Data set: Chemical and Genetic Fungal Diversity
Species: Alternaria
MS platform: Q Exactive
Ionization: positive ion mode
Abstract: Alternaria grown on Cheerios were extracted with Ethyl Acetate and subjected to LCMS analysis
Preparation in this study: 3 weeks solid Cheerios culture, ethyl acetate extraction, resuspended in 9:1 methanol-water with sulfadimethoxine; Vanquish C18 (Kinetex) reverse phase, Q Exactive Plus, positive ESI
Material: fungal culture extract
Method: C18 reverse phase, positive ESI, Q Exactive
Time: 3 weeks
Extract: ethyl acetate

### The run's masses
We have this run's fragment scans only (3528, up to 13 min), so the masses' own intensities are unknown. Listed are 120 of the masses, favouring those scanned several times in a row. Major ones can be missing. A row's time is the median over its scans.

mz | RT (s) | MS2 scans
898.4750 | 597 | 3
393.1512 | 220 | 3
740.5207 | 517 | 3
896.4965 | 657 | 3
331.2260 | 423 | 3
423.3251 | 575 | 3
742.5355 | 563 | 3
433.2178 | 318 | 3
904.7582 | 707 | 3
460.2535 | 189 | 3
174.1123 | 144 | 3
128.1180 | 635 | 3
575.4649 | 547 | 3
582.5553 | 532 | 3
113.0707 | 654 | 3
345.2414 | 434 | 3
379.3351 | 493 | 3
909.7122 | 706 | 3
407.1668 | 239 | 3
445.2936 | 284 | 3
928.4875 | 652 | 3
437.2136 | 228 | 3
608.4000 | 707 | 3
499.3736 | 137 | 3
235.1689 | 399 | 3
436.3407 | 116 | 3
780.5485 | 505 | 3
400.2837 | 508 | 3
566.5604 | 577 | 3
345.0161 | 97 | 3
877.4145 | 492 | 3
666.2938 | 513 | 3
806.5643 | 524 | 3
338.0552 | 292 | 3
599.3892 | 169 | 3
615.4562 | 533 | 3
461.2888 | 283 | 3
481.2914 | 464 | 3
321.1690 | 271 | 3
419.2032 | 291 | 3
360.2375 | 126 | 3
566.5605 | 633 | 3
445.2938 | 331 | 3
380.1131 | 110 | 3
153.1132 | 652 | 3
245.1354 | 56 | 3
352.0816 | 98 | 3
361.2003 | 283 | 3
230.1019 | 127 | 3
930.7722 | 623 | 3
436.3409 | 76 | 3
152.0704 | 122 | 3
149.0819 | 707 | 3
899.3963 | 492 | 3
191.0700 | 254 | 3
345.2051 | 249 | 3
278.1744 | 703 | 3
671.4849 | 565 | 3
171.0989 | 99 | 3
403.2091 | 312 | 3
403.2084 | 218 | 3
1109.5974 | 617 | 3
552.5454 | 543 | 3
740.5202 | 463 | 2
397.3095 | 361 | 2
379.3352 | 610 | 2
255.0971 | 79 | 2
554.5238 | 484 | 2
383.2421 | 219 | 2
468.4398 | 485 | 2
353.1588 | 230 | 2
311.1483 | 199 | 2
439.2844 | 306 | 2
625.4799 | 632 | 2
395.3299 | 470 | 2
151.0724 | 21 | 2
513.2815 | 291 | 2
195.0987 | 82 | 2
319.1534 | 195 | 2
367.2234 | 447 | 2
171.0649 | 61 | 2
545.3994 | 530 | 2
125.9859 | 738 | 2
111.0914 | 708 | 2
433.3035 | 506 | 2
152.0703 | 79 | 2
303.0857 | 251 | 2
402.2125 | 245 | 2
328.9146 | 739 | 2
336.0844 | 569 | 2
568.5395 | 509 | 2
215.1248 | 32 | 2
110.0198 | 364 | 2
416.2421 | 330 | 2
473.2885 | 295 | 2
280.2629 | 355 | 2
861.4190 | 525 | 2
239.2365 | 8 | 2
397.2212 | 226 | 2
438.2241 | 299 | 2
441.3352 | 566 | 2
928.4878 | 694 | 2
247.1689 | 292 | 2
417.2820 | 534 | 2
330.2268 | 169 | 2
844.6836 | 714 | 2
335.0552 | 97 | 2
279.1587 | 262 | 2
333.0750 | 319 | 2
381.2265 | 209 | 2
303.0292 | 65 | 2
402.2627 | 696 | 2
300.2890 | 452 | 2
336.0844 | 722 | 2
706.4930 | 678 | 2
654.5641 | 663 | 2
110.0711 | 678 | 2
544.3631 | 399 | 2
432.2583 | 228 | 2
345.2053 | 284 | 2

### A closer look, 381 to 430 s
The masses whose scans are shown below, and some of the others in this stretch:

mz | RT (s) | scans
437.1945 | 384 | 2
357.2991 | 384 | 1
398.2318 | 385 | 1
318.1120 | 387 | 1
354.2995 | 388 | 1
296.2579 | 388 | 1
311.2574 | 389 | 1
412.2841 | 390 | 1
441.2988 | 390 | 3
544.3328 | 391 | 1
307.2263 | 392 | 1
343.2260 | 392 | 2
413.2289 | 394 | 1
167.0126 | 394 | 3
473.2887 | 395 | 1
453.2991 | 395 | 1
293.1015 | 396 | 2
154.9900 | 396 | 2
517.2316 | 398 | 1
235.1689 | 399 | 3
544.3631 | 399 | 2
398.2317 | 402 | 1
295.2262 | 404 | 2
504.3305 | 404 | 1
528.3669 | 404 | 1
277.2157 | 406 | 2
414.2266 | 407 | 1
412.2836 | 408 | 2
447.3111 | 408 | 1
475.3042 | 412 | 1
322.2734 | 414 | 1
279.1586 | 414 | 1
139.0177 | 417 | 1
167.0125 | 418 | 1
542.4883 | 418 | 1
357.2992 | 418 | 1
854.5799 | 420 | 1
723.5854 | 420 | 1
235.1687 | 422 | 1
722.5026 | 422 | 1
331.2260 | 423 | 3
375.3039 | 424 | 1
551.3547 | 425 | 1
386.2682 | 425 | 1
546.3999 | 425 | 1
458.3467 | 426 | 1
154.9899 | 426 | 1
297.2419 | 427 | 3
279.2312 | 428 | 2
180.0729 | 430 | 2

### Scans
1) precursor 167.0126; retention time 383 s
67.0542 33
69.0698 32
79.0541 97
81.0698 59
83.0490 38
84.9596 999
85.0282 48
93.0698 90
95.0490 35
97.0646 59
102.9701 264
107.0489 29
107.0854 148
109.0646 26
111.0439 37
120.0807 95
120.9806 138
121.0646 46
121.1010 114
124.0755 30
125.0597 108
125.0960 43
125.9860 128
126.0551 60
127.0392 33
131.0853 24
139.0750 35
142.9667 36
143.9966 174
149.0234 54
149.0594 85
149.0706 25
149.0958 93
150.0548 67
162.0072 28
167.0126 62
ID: Likely calcium adduct ion: CaC5H7N2O2+. Estimated probability 0.54.

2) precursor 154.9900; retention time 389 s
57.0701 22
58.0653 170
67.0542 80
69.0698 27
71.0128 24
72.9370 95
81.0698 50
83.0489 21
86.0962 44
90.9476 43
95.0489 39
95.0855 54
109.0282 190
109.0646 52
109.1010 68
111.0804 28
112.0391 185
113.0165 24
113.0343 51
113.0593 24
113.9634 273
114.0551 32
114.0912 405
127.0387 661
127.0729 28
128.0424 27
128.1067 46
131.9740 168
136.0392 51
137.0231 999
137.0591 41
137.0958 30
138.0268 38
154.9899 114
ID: Likely iron adduct ion: FeC4H7N2O+. A better scan would help confirm this. Estimated probability 0.91.

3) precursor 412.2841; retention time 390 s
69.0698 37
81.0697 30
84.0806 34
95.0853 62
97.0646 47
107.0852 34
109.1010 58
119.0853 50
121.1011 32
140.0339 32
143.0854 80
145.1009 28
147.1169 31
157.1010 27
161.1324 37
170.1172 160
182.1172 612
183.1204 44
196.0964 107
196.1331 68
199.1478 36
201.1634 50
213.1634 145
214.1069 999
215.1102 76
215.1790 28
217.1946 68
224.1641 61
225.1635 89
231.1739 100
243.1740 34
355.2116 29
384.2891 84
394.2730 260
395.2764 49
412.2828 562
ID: Mass differences fit H2O to 394.2730. Fragments: 394.2730 C26H36NO2+, 213.1634 C16H21+, 182.1172 C10H16NO2+, 170.1172 C9H16NO2+. Composition C26H38NO3+; not identified further. Estimated probability 0.99. Likely class: Prenol lipids.

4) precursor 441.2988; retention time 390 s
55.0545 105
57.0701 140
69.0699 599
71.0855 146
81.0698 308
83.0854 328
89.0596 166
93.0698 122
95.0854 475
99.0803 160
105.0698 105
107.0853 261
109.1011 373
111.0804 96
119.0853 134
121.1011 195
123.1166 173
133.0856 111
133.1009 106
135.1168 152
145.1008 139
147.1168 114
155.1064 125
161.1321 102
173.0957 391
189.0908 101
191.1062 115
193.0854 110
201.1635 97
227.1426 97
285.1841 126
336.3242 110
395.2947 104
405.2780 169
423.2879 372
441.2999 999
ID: Mass differences fit H2O to 423.2879, 2 H2O to 405.2780, CH2O2 to 395.2947. Fragment formulas: 423.2879 C28H39O3+, 173.0957 C12H13O+, 109.1011 C8H13+, 95.0854 C7H11+, 83.0854 C6H11+, 69.0699 C5H9+. C28H41O4+; most likely C28H40O4 as [M+H]+. No structure assigned. Estimated probability 0.79. Likely class: Steroids and steroid derivatives.

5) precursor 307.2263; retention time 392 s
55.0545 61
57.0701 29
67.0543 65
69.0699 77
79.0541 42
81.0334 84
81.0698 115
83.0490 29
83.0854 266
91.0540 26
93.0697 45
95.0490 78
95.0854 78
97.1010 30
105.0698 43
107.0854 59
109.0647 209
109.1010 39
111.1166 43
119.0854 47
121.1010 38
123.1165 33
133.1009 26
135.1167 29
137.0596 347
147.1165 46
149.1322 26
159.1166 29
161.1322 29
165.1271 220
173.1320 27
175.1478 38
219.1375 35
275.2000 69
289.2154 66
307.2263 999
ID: Peaks explained: 165.1271 C11H17O+, 109.0647 C7H9O+, 83.0854 C6H11+. Level 3: related to FA 18:4, with +CH2O (+30.0106 Da). 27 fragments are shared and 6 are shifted. That gives C19H30O3 ([M+H]+). Treat the relationship as a lead only.

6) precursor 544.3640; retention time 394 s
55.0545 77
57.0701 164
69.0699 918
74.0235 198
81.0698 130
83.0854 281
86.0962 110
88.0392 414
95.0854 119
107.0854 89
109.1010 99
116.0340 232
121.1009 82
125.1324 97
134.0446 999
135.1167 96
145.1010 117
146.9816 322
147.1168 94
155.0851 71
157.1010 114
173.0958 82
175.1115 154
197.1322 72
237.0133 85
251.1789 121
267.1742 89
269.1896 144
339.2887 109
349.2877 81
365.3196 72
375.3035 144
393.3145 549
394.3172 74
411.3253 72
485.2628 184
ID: Fragments with one fitting formula: 116.0340 C4H6NO3+, 88.0392 C3H6NO2+, 83.0854 C6H11+, 74.0235 C2H4NO2+, 69.0699 C5H9+. No confident formula. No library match.

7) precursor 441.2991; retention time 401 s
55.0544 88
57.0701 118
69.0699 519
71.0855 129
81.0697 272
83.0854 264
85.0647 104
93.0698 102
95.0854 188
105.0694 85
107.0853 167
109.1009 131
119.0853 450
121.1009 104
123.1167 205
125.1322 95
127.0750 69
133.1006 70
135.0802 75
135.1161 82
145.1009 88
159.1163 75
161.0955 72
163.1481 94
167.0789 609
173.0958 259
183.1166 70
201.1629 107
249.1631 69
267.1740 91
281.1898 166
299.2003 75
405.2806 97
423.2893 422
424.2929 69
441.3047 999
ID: Mass differences fit H2O to 423.2893. Fragments with one fitting formula: 123.1167 C9H15+, 119.0853 C9H11+, 83.0854 C6H11+, 81.0697 C6H9+, 69.0699 C5H9+. No confident formula. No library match.

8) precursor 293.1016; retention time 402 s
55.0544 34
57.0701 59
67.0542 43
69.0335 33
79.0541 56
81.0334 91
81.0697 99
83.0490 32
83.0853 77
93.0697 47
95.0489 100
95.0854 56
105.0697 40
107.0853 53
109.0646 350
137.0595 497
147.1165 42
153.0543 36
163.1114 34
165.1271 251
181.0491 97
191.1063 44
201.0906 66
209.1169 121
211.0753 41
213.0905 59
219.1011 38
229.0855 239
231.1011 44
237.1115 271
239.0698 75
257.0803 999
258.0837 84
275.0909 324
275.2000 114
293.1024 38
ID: Mass differences fit H2O to 275.0909, 2 H2O to 257.0803, CH2O2 + H2O to 229.0855. Fragment formulas: 275.0909 C15H15O5+, 257.0803 C15H13O4+, 237.1115 C13H17O4+, 229.0855 C14H13O3+, 137.0595 C8H9O2+, 109.0646 C7H9O+. Tentatively Altenuene, COc1cc(O)c2c(c1)C1=CC(O)C(O)CC1(C)OC2=O (C15H16O6, [M+H]+). Estimated probability 0.54.
Possible structures for C15H16O6 [M+H]+ (probability):
Altenuene, COc1cc(O)c2c(c1)C1=CC(O)C(O)CC1(C)OC2=O 0.54
not listed 0.46

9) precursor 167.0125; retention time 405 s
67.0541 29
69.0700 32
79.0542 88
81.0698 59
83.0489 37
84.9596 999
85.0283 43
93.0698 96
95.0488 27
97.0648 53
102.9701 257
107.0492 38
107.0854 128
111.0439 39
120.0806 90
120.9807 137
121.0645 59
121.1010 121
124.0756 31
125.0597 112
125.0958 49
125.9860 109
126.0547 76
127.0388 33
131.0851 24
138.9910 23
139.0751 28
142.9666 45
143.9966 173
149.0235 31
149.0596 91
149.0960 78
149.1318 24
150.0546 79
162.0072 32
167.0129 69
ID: Ion formula probably C11H3O2+. Possibly formed in the source. Some main peaks are unassigned, so the spectrum may be mixed.

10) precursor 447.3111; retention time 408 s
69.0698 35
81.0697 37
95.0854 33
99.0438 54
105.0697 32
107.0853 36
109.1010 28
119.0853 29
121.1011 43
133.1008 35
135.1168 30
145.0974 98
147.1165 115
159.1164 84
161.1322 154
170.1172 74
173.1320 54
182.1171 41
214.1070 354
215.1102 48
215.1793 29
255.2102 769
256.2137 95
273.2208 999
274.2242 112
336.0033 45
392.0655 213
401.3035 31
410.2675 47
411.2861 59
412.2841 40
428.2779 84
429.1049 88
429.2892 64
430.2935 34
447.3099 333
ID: C27H43O5+; most likely C27H42O5 as [M+H]+. No structure assigned. A better scan would help confirm this. Estimated probability 0.74.
Possible structures for C27H42O5 [M+H]+ (probability):
CC1COC2(OC3CC4C5CCC6CC(O)CCC6(C)C5CCC4(C)C3C2C)C(O)C1=O 0.07
CC1C2C(CC3C4CCC5CC(O)CCC5(C)C4CCC32C)OC12CCC(C(=O)O)CO2 (in silico) 0.05
not listed 0.88

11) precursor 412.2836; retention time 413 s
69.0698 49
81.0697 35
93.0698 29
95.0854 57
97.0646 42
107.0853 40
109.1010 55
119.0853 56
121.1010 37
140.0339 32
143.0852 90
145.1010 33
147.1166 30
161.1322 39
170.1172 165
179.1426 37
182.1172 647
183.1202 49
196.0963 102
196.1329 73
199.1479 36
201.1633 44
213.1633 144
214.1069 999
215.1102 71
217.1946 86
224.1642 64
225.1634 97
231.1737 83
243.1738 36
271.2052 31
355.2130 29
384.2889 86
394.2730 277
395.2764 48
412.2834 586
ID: Mass differences fit H2O to 394.2730. Fragments: 394.2730 C26H36NO2+, 182.1172 C10H16NO2+. Composition C26H38NO3+; not identified further. Estimated probability 0.99. Likely class: Prenol lipids.

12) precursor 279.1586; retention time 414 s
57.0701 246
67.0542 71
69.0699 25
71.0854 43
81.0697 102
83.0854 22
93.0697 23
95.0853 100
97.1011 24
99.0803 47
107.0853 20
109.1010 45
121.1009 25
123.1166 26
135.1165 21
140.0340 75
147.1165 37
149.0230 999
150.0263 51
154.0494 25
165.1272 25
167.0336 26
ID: Assigned ions: 149.0230 C8H5O3+, 81.0697 C6H9+, 57.0701 C4H9+. [M+H]+ of C16H22O4. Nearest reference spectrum Dibutyl phthalate, CCCCOC(=O)c1ccccc1C(=O)OCCCC; the fit is partial, so an isomer is as likely. Could also be O=C1CCC2(CC1)OOC1(O2)C2CC3CC(C2)CC1C3.

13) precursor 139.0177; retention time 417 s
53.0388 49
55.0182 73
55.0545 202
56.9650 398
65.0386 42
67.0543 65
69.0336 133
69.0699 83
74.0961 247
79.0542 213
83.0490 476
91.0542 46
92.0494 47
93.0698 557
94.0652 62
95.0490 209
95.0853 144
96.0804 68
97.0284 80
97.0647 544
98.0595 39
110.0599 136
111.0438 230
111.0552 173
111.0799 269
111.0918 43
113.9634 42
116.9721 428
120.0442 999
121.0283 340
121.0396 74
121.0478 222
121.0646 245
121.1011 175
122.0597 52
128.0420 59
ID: Likely calcium adduct ion: CaC4H7N2O+. A better scan would help confirm this. Estimated probability 0.77.

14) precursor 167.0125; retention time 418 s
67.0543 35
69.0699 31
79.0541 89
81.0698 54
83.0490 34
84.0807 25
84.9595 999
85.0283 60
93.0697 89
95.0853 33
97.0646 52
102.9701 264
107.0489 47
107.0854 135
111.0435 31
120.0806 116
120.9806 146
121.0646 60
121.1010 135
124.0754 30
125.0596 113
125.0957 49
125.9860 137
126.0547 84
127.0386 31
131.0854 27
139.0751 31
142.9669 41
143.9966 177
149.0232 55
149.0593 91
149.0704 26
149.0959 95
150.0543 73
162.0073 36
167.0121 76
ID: No confident formula. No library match.

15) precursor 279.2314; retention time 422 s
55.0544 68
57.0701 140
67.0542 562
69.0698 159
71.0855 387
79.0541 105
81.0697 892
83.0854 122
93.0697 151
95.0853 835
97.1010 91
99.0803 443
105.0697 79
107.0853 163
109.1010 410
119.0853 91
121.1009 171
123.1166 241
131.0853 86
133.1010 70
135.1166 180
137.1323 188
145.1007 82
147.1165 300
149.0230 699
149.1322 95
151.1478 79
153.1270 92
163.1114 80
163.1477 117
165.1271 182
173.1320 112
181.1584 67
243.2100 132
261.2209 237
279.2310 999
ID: Mass differences fit H2O to 261.2209, 2 H2O to 243.2100. Fragment formulas: 99.0803 C6H11O+, 95.0853 C7H11+, 81.0697 C6H9+, 67.0542 C5H7+. Tentatively the lipid FA 18:2;O (C18H32O3, [M+H-H2O]+). Estimated probability 0.54.

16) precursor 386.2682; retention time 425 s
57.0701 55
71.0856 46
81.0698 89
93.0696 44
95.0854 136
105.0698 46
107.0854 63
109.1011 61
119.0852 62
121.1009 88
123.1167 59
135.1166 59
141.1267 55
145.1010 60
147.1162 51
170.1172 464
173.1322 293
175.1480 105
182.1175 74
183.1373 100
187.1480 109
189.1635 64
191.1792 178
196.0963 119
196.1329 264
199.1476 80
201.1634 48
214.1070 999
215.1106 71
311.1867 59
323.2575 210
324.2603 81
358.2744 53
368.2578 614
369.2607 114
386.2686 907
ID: Mass differences fit H2O to 368.2578. Assigned product ions: 368.2578 C24H34NO2+, 196.1329 C11H18NO2+, 191.1792 C14H23+, 173.1322 C13H17+, 170.1172 C9H16NO2+, 95.0854 C7H11+. C24H36NO3+; most likely C24H35NO3 as [M+H]+. No structure assigned. Estimated probability 0.89.

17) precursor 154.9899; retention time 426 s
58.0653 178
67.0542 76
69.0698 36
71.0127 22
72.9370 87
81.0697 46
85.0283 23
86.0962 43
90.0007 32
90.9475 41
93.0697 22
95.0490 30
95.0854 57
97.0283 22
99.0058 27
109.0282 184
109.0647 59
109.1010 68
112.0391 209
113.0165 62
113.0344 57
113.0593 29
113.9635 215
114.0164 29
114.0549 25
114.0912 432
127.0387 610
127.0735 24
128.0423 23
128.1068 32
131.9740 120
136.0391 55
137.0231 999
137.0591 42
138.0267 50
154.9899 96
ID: Likely iron adduct ion: FeC4H7N2O+. A better scan would help confirm this. Estimated probability 0.91.

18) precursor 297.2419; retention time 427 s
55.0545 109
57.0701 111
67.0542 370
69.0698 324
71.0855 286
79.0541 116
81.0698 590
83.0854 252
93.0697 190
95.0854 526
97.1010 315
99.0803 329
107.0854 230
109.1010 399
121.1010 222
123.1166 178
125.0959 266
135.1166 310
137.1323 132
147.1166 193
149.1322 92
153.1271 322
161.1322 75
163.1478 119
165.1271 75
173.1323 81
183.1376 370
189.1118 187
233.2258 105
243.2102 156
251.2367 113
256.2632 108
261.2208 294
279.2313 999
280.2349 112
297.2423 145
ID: Mass differences fit H2O to 279.2313, 2 H2O to 261.2208, CH2O2 to 251.2367, 3 H2O to 243.2102. Fragment formulas: 279.2313 C18H31O2+, 183.1376 C11H19O2+, 109.1010 C8H13+, 95.0854 C7H11+, 81.0698 C6H9+, 67.0542 C5H7+. Tentatively the lipid FA 18:1;O2 (C18H34O4, [M+H-H2O]+). Estimated probability 0.53.

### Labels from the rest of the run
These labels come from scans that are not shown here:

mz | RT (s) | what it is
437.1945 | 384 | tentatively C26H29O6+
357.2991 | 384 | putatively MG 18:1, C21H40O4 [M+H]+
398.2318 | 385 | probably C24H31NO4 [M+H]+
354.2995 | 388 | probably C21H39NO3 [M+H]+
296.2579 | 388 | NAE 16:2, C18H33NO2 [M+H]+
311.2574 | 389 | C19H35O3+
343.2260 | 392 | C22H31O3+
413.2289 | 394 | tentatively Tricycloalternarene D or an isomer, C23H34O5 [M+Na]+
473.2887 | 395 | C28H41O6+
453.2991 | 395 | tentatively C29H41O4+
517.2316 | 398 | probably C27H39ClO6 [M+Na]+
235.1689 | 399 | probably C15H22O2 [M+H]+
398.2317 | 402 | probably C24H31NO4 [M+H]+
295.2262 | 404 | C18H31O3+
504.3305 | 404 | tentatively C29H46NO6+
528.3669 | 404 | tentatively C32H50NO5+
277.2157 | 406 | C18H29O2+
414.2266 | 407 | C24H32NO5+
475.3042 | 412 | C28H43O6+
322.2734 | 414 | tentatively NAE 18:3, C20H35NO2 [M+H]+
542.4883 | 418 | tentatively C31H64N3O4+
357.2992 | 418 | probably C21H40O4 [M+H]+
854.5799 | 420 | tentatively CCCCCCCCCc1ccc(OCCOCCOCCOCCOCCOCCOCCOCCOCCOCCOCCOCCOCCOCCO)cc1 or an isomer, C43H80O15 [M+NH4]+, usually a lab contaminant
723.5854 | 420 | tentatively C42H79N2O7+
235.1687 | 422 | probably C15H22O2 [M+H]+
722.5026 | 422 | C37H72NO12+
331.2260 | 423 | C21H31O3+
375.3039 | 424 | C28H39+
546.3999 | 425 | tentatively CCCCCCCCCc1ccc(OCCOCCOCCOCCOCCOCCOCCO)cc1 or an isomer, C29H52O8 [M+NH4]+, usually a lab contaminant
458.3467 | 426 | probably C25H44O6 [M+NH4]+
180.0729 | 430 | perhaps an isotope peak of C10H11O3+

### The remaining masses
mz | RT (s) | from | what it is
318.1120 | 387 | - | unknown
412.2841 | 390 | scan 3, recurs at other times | C26H38NO3+ (perhaps background, or a peak's tail)
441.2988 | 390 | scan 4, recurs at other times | probably C28H40O4 [M+H]+ (perhaps background, or a peak's tail)
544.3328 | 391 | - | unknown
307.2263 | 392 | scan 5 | probably C19H30O3 [M+H]+
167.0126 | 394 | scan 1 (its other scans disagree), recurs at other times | probably a calcium adduct ion (perhaps background, or a peak's tail)
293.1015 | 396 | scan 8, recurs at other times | tentatively Altenuene, C15H16O6 [M+H]+ (perhaps background, or a peak's tail)
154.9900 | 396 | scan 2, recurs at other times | probably an iron adduct ion (perhaps background, or a peak's tail)
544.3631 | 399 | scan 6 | unknown
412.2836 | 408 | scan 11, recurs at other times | C26H38NO3+ (perhaps background, or a peak's tail)
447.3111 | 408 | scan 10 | probably C27H42O5 [M+H]+
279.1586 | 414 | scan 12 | tentatively Dibutyl phthalate or an isomer, C16H22O4 [M+H]+, usually a lab contaminant
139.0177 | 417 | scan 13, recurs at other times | probably a calcium adduct ion (perhaps background, or a peak's tail)
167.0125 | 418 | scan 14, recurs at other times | unknown (perhaps background, or a peak's tail)
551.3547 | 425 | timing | probably [M+Na]+ of the molecule that gives 546.3999 (tentatively CCCCCCCCCc1ccc(OCCOCCOCCOCCOCCOCCOCCO)cc1 or an isomer), usually a lab contaminant
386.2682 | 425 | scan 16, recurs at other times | probably C24H35NO3 [M+H]+ (perhaps background, or a peak's tail)
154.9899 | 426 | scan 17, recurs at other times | probably an iron adduct ion (perhaps background, or a peak's tail)
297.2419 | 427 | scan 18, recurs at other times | tentatively FA 18:1;O2, C18H34O4 [M+H-H2O]+ (perhaps background, or a peak's tail)
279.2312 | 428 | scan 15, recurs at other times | tentatively FA 18:2;O, C18H32O3 [M+H-H2O]+ (perhaps background, or a peak's tail)

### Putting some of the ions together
- At 425 s, 2 masses probably come from one molecule, tentatively CCCCCCCCCc1ccc(OCCOCCOCCOCCOCCOCCOCCO)cc1 or an isomer (C29H52O8), usually a lab contaminant: 546.3999 [M+NH4]+ and 551.3547 [M+Na]+.